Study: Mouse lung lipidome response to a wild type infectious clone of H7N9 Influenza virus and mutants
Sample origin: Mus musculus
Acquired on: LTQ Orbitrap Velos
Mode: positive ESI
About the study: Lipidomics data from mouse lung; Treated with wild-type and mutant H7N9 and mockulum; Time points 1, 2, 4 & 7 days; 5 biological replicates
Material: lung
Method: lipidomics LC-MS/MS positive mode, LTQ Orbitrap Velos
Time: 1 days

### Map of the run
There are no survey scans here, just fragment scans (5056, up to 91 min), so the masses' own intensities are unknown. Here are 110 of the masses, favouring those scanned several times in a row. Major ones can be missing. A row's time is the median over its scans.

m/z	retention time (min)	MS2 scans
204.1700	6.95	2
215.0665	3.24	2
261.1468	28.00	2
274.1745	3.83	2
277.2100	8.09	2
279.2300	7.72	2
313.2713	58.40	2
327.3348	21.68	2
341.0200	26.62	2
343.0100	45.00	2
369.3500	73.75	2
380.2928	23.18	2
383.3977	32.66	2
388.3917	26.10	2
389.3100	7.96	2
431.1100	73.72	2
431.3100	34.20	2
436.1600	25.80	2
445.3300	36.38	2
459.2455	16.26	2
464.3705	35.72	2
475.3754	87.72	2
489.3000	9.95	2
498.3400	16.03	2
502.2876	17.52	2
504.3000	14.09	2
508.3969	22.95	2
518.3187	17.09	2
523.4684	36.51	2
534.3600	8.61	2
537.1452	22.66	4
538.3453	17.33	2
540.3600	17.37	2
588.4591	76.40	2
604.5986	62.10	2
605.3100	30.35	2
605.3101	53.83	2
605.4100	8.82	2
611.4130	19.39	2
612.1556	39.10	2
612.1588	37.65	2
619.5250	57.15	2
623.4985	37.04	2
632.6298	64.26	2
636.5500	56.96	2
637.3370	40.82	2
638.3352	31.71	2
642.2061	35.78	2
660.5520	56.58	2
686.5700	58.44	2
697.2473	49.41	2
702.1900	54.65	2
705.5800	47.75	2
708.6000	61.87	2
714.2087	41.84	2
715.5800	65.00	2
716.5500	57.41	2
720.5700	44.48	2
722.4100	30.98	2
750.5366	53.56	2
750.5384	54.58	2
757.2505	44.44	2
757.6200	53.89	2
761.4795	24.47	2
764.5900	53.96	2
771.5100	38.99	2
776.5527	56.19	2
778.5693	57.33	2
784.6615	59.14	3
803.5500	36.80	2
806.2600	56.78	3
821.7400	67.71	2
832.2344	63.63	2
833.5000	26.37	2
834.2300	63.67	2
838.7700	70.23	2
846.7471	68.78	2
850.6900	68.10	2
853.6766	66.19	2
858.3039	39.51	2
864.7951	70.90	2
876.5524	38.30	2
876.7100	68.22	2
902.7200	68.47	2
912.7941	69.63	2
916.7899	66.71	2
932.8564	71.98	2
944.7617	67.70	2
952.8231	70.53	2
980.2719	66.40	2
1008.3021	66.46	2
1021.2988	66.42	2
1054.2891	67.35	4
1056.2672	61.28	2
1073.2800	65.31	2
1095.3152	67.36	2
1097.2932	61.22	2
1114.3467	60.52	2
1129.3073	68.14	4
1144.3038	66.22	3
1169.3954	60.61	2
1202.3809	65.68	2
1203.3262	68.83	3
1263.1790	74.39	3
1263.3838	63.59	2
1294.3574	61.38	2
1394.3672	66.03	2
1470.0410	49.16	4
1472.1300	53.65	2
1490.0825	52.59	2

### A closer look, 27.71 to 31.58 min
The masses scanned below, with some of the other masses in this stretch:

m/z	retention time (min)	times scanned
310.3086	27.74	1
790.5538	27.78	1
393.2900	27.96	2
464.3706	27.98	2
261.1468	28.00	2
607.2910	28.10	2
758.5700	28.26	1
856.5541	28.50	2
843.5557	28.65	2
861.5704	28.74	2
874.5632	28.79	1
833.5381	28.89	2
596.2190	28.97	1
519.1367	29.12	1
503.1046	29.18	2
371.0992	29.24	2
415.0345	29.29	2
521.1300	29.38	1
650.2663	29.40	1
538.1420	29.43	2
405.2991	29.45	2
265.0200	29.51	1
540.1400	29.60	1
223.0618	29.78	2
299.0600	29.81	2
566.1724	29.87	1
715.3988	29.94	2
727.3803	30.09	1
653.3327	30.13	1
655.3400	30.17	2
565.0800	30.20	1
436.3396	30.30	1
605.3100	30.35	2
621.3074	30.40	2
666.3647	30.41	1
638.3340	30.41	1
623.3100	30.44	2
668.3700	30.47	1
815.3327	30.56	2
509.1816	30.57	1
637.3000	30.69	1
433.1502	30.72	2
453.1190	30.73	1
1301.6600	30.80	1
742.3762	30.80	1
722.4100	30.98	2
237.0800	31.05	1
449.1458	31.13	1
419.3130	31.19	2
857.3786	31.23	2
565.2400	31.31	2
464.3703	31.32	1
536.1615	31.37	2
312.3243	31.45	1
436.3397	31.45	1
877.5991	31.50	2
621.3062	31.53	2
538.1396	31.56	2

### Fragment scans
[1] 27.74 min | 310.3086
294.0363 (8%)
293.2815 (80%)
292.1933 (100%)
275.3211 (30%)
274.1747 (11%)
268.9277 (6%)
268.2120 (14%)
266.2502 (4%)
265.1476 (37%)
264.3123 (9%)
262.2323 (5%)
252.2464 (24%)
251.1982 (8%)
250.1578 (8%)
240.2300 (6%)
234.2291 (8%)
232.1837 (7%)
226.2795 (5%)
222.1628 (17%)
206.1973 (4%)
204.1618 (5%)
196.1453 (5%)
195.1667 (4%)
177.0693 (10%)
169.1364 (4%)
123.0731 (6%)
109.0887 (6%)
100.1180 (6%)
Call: Ion formula probably C20H40NO+. Some main peaks are unassigned, so the spectrum may be mixed.

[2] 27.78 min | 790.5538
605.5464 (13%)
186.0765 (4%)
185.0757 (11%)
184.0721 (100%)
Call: C42H81NO10P+; most likely C42H80NO10P as [M+H]+. No structure assigned. Estimated probability 0.93.
Peak assignments: 605.5464 C39H73O4+; 184.0721 C5H15NO4P+

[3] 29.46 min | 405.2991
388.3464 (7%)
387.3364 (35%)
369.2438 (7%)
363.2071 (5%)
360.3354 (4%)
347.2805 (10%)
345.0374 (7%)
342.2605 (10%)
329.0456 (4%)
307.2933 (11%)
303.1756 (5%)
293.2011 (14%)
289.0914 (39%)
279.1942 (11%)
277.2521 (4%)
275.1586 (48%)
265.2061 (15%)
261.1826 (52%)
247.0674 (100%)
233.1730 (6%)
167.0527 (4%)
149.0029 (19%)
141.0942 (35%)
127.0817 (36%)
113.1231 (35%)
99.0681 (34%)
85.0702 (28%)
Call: Ion formula probably C25H41O4+. A better scan would help confirm this. Some main peaks are unassigned, so the spectrum may be mixed.

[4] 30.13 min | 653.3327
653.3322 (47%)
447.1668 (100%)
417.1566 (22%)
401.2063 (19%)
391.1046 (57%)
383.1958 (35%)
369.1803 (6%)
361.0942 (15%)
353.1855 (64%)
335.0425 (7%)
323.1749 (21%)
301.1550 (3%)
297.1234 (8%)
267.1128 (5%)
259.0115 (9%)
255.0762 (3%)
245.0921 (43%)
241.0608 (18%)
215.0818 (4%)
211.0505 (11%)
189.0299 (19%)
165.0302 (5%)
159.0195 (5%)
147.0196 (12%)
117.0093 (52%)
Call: Ion formula probably C34H55O8P2+. Estimated probability 0.57.
Peak assignments: 653.3322 precursor; 447.1668 C20H33O7P2+; 417.1566 C19H31O6P2+; 391.1046 C16H25O7P2+; 383.1958 C20H32O5P+; 369.1803 C19H30O5P+; 361.0942 C15H23O6P2+; 353.1855 C19H30O4P+; 335.0425 C12H17O7P2+; 323.1749 C18H28O3P+; 297.1234 C15H22O4P+; 267.1128 C14H20O3P+; 259.0115 C6H13O7P2+; 245.0921 C11H18O4P+; 241.0608 C11H14O4P+; 211.0505 C10H12O3P+; 189.0299 C7H10O4P+; 165.0302 C5H10O4P+; 159.0195 C6H8O3P+; 147.0196 C5H8O3P+

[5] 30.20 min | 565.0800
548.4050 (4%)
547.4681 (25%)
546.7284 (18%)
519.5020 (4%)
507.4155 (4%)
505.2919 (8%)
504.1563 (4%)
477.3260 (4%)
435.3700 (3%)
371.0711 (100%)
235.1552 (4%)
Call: [M+H]+ of C16H26N2O16P2; a weak lead is dTDP-D-glucose, Cc1cn(C2CC(O)C(COP(=O)(O)OP(=O)(O)OC3OC(CO)C(O)C(O)C3O)O2)c(=O)[nH]c1=O or something close to it. Estimated probability 0.58.

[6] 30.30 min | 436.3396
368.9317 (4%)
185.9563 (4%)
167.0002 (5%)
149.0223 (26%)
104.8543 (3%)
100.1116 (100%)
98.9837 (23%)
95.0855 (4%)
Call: Candidate ion formulas, none certain: C26H46NO4+ 0.73. The first would be C26H45NO4 as [M+H]+. Assuming C26H46NO4+: fragments: 149.0223 C8H5O3+, 100.1116 C6H14N+.

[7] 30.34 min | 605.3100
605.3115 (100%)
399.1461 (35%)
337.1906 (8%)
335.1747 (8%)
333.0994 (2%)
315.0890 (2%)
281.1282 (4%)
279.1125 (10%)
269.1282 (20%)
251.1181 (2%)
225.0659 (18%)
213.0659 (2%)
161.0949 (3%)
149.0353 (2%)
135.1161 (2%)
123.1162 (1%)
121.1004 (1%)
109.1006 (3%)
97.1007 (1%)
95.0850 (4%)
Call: C33H51O6P2+; most likely C33H50O6P2 as [M+H]+. No structure assigned. Estimated probability 0.77. Class: Benzene and substituted derivatives.
Peak assignments: 605.3115 precursor; 399.1461 C19H29O5P2+; 337.1906 C19H30O3P+; 335.1747 C19H28O3P+; 333.0994 C14H23O5P2+; 315.0890 C14H21O4P2+; 281.1282 C15H22O3P+; 279.1125 C15H20O3P+; 269.1282 C14H22O3P+; 225.0659 C11H14O3P+; 213.0659 C10H14O3P+; 161.0949 C11H13O+; 149.0353 C5H10O3P+; 135.1161 C10H15+; 121.1004 C9H13+; 109.1006 C8H13+; 95.0850 C7H11+

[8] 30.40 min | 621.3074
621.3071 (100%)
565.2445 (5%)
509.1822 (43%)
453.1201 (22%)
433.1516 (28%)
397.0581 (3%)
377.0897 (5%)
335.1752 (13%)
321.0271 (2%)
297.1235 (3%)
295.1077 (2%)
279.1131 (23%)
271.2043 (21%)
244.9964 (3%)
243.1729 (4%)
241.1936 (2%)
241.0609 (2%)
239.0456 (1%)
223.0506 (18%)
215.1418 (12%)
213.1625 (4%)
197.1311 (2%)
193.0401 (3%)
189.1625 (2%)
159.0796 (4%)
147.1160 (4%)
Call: C33H51O7P2+; most likely C33H50O7P2 as [M+H]+. No structure assigned. Estimated probability 0.96.
Peak assignments: 621.3071 precursor; 565.2445 C29H43O7P2+ (loss of C4H8); 509.1822 C25H35O7P2+; 453.1201 C21H27O7P2+; 433.1516 C19H31O7P2+; 397.0581 C17H19O7P2+; 377.0897 C15H23O7P2+; 335.1752 C19H28O3P+; 321.0271 C11H15O7P2+; 297.1235 C15H22O4P+; 295.1077 C15H20O4P+; 279.1131 C15H20O3P+; 271.2043 C19H27O+; 244.9964 C5H11O7P2+; 243.1729 C17H23O+; 241.1936 C18H25+; 241.0609 C11H14O4P+; 223.0506 C11H12O3P+; 215.1418 C15H19O+; 213.1625 C16H21+; 159.0796 C11H11O+; 147.1160 C11H15+

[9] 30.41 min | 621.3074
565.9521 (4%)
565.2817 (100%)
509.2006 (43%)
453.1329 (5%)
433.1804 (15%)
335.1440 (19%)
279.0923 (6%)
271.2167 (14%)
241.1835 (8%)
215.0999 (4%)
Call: C33H51O7P2+; most likely C33H50O7P2 as [M+H]+. No structure assigned. A better scan would help confirm this. Estimated probability 0.89.
Peak assignments: 565.2817 C30H47O6P2+ (loss of C3H4O)
Ranked candidates for C33H50O7P2 [M+H]+: 0.29 CC(C)(C)c1ccc(OP2OCC3(CO2)COP(=O)(Oc2ccc(C(C)(C)C)cc2C(C)(C)C)OC3)c(C(C)(C)C)c1; 0.03 CC(C)(C)c1ccc(OP2(=O)OCC3(CO2)COP(=O)(c2ccc(C(C)(C)C)cc2C(C)(C)C)OC3)c(C(C)(C)C)c1 (in silico); 0.68 something else

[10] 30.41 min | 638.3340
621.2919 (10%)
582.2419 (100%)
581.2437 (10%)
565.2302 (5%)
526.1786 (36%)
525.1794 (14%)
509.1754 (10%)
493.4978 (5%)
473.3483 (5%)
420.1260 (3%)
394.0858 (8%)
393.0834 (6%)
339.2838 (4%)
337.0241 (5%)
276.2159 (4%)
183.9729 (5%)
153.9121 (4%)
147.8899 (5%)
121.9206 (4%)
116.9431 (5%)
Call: Ion formula probably C33H54NO7P2+. Another ion of the same compound would help confirm this. Some main peaks are unassigned, so the spectrum may be mixed.

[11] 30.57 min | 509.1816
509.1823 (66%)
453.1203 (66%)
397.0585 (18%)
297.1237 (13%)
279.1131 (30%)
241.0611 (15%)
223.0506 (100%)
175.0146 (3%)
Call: Likely metal adduct ion. Estimated probability 0.66.

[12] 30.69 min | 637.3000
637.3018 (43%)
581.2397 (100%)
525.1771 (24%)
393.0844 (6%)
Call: Precursor loses C4H8 to 581.2397. Candidate ion formulas, none certain: C29H49O15+ 0.44.

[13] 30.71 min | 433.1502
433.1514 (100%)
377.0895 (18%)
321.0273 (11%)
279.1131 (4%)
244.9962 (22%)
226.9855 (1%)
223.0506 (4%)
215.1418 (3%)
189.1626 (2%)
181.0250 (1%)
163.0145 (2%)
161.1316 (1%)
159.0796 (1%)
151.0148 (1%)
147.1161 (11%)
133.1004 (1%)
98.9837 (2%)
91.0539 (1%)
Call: Precursor loses C4H8 to 377.0895. Low-mass fragments fit 161.1316 C12H17+, 147.1161 C11H15+. Candidate ion formulas, none certain: C19H31O7P2+ 0.28.

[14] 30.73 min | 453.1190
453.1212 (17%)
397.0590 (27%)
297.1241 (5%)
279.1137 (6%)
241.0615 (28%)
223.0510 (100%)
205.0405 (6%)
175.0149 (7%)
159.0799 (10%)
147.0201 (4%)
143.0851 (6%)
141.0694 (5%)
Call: Precursor loses C4H8 to 397.0590. Low-mass fragments fit 143.0851 C11H11+.

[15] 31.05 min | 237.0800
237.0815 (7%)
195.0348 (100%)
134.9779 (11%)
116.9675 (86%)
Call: Likely inorganic or metal-containing ion. Estimated probability 0.93.

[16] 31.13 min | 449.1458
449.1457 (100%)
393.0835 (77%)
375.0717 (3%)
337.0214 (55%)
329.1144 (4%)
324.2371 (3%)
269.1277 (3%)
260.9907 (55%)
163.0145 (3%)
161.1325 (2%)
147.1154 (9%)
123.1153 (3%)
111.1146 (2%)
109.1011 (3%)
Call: Precursor loses C4H8 to 393.0835. Low-mass fragments fit 147.1154 C11H15+.

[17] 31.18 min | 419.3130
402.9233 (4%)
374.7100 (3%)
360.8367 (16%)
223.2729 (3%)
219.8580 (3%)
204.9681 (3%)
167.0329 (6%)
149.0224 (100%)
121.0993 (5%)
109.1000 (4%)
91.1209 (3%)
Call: C26H43O4+; most likely C26H42O4 as [M+H]+. No structure assigned. Estimated probability 0.78.
Peak assignments: 167.0329 C8H7O4+; 149.0224 C8H5O3+; 109.1000 C8H13+
Ranked candidates for C26H42O4 [M+H]+: 0.14 Diisononyl phthalate, CC(C)CCCCCCOC(=O)c1ccccc1C(=O)OCCCCCCC(C)C; 0.08 CCCCC(C)COC(=O)c1ccccc1C(=O)OCCC(C)CC(C)CCCC; 0.07 Dinonyl phthalate, CCCCCCCCCOC(=O)c1ccccc1C(=O)OCCCCCCCCC; 0.07 Octyl decyl phthalate, CCCCCCCCCCOC(=O)c1ccccc1C(=O)OCCCCCCCC; 0.03 bis(2-ethylheptyl) benzene-1,2-dicarboxylate, CCCCCC(CC)COC(=O)c1ccccc1C(=O)OCC(CC)CCCCC; 0.61 something else

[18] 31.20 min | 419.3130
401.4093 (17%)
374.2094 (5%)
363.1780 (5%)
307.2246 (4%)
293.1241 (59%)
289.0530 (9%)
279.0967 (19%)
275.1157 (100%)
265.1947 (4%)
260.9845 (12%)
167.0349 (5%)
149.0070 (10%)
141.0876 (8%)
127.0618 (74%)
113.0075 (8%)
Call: Composition C26H43O4+; not identified further. A better scan would help confirm this. Some main peaks are unassigned, so the spectrum may be mixed.

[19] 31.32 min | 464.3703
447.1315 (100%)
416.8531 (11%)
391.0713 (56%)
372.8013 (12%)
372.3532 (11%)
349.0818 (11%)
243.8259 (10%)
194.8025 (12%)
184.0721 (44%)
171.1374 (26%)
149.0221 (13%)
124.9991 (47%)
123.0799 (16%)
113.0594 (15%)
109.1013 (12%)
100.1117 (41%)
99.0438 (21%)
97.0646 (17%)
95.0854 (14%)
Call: Low-mass fragments fit 171.1374 C10H19O2+, 123.0799 C8H11O+, 113.0594 C6H9O2+, 109.1013 C8H13+, 100.1117 C6H14N+, 99.0438 C5H7O2+, 97.0646 C6H9O+, 95.0854 C7H11+.

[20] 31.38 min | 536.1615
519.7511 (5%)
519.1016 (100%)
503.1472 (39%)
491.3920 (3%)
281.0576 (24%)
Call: Likely siloxane background ion. A better scan would help confirm this. Estimated probability 0.93.

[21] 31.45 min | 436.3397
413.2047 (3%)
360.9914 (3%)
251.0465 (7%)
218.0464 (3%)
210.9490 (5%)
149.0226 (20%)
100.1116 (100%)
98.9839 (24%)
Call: Low-mass fragments fit 100.1116 C6H14N+. Candidate ion formulas, none certain: C26H46NO4+ 0.13.

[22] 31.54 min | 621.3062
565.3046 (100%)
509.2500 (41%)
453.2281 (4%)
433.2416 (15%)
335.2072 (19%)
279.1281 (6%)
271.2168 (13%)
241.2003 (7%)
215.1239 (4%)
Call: Composition C33H51O7P2+; not identified further. A better scan would help confirm this.

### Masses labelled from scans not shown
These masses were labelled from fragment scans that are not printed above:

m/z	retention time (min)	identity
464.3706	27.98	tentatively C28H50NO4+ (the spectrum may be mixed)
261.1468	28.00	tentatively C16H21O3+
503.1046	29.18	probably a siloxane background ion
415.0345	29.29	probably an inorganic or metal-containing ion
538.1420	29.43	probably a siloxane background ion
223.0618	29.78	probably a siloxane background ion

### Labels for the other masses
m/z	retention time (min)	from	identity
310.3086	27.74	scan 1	tentatively C20H40NO+ (the spectrum may be mixed)
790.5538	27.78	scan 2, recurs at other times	probably C42H80NO10P [M+H]+ (perhaps background, or a peak's tail)
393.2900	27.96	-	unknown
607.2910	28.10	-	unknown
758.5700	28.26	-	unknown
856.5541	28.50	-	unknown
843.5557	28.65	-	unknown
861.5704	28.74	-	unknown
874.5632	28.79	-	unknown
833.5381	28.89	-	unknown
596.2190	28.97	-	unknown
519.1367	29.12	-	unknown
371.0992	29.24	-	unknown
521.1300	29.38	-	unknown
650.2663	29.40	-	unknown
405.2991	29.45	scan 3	tentatively C25H41O4+ (the spectrum may be mixed)
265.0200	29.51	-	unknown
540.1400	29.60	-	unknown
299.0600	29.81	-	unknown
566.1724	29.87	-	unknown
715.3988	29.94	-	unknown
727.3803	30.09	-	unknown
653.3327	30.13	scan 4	tentatively C34H55O8P2+
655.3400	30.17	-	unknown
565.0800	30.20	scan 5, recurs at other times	tentatively dTDP-D-glucose or an isomer, C16H26N2O16P2 [M+H]+ (perhaps background, or a peak's tail)
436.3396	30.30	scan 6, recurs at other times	unknown (perhaps background, or a peak's tail)
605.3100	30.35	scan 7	probably C33H50O6P2 [M+H]+
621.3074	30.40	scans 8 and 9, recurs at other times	probably C33H50O7P2 [M+H]+ (perhaps background, or a peak's tail)
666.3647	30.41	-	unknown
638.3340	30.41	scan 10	tentatively C33H54NO7P2+ (the spectrum may be mixed)
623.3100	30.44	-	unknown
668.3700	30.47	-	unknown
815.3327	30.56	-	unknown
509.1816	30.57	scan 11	probably a metal adduct ion
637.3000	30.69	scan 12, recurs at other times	unknown (perhaps background, or a peak's tail)
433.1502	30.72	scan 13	unknown
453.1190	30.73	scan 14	unknown
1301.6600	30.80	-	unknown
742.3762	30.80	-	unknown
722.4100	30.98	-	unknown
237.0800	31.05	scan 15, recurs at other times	probably an inorganic or metal-containing ion (perhaps background, or a peak's tail)
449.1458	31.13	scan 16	unknown
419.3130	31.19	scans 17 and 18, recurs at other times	probably C26H42O4 [M+H]+ (perhaps background, or a peak's tail)
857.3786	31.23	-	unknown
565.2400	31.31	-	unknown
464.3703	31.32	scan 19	unknown
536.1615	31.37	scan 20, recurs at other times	probably a siloxane background ion (perhaps background, or a peak's tail)
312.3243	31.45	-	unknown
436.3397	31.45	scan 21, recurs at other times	unknown (perhaps background, or a peak's tail)
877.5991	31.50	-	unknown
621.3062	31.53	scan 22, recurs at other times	probably C33H51O7P2+ (perhaps background, or a peak's tail)
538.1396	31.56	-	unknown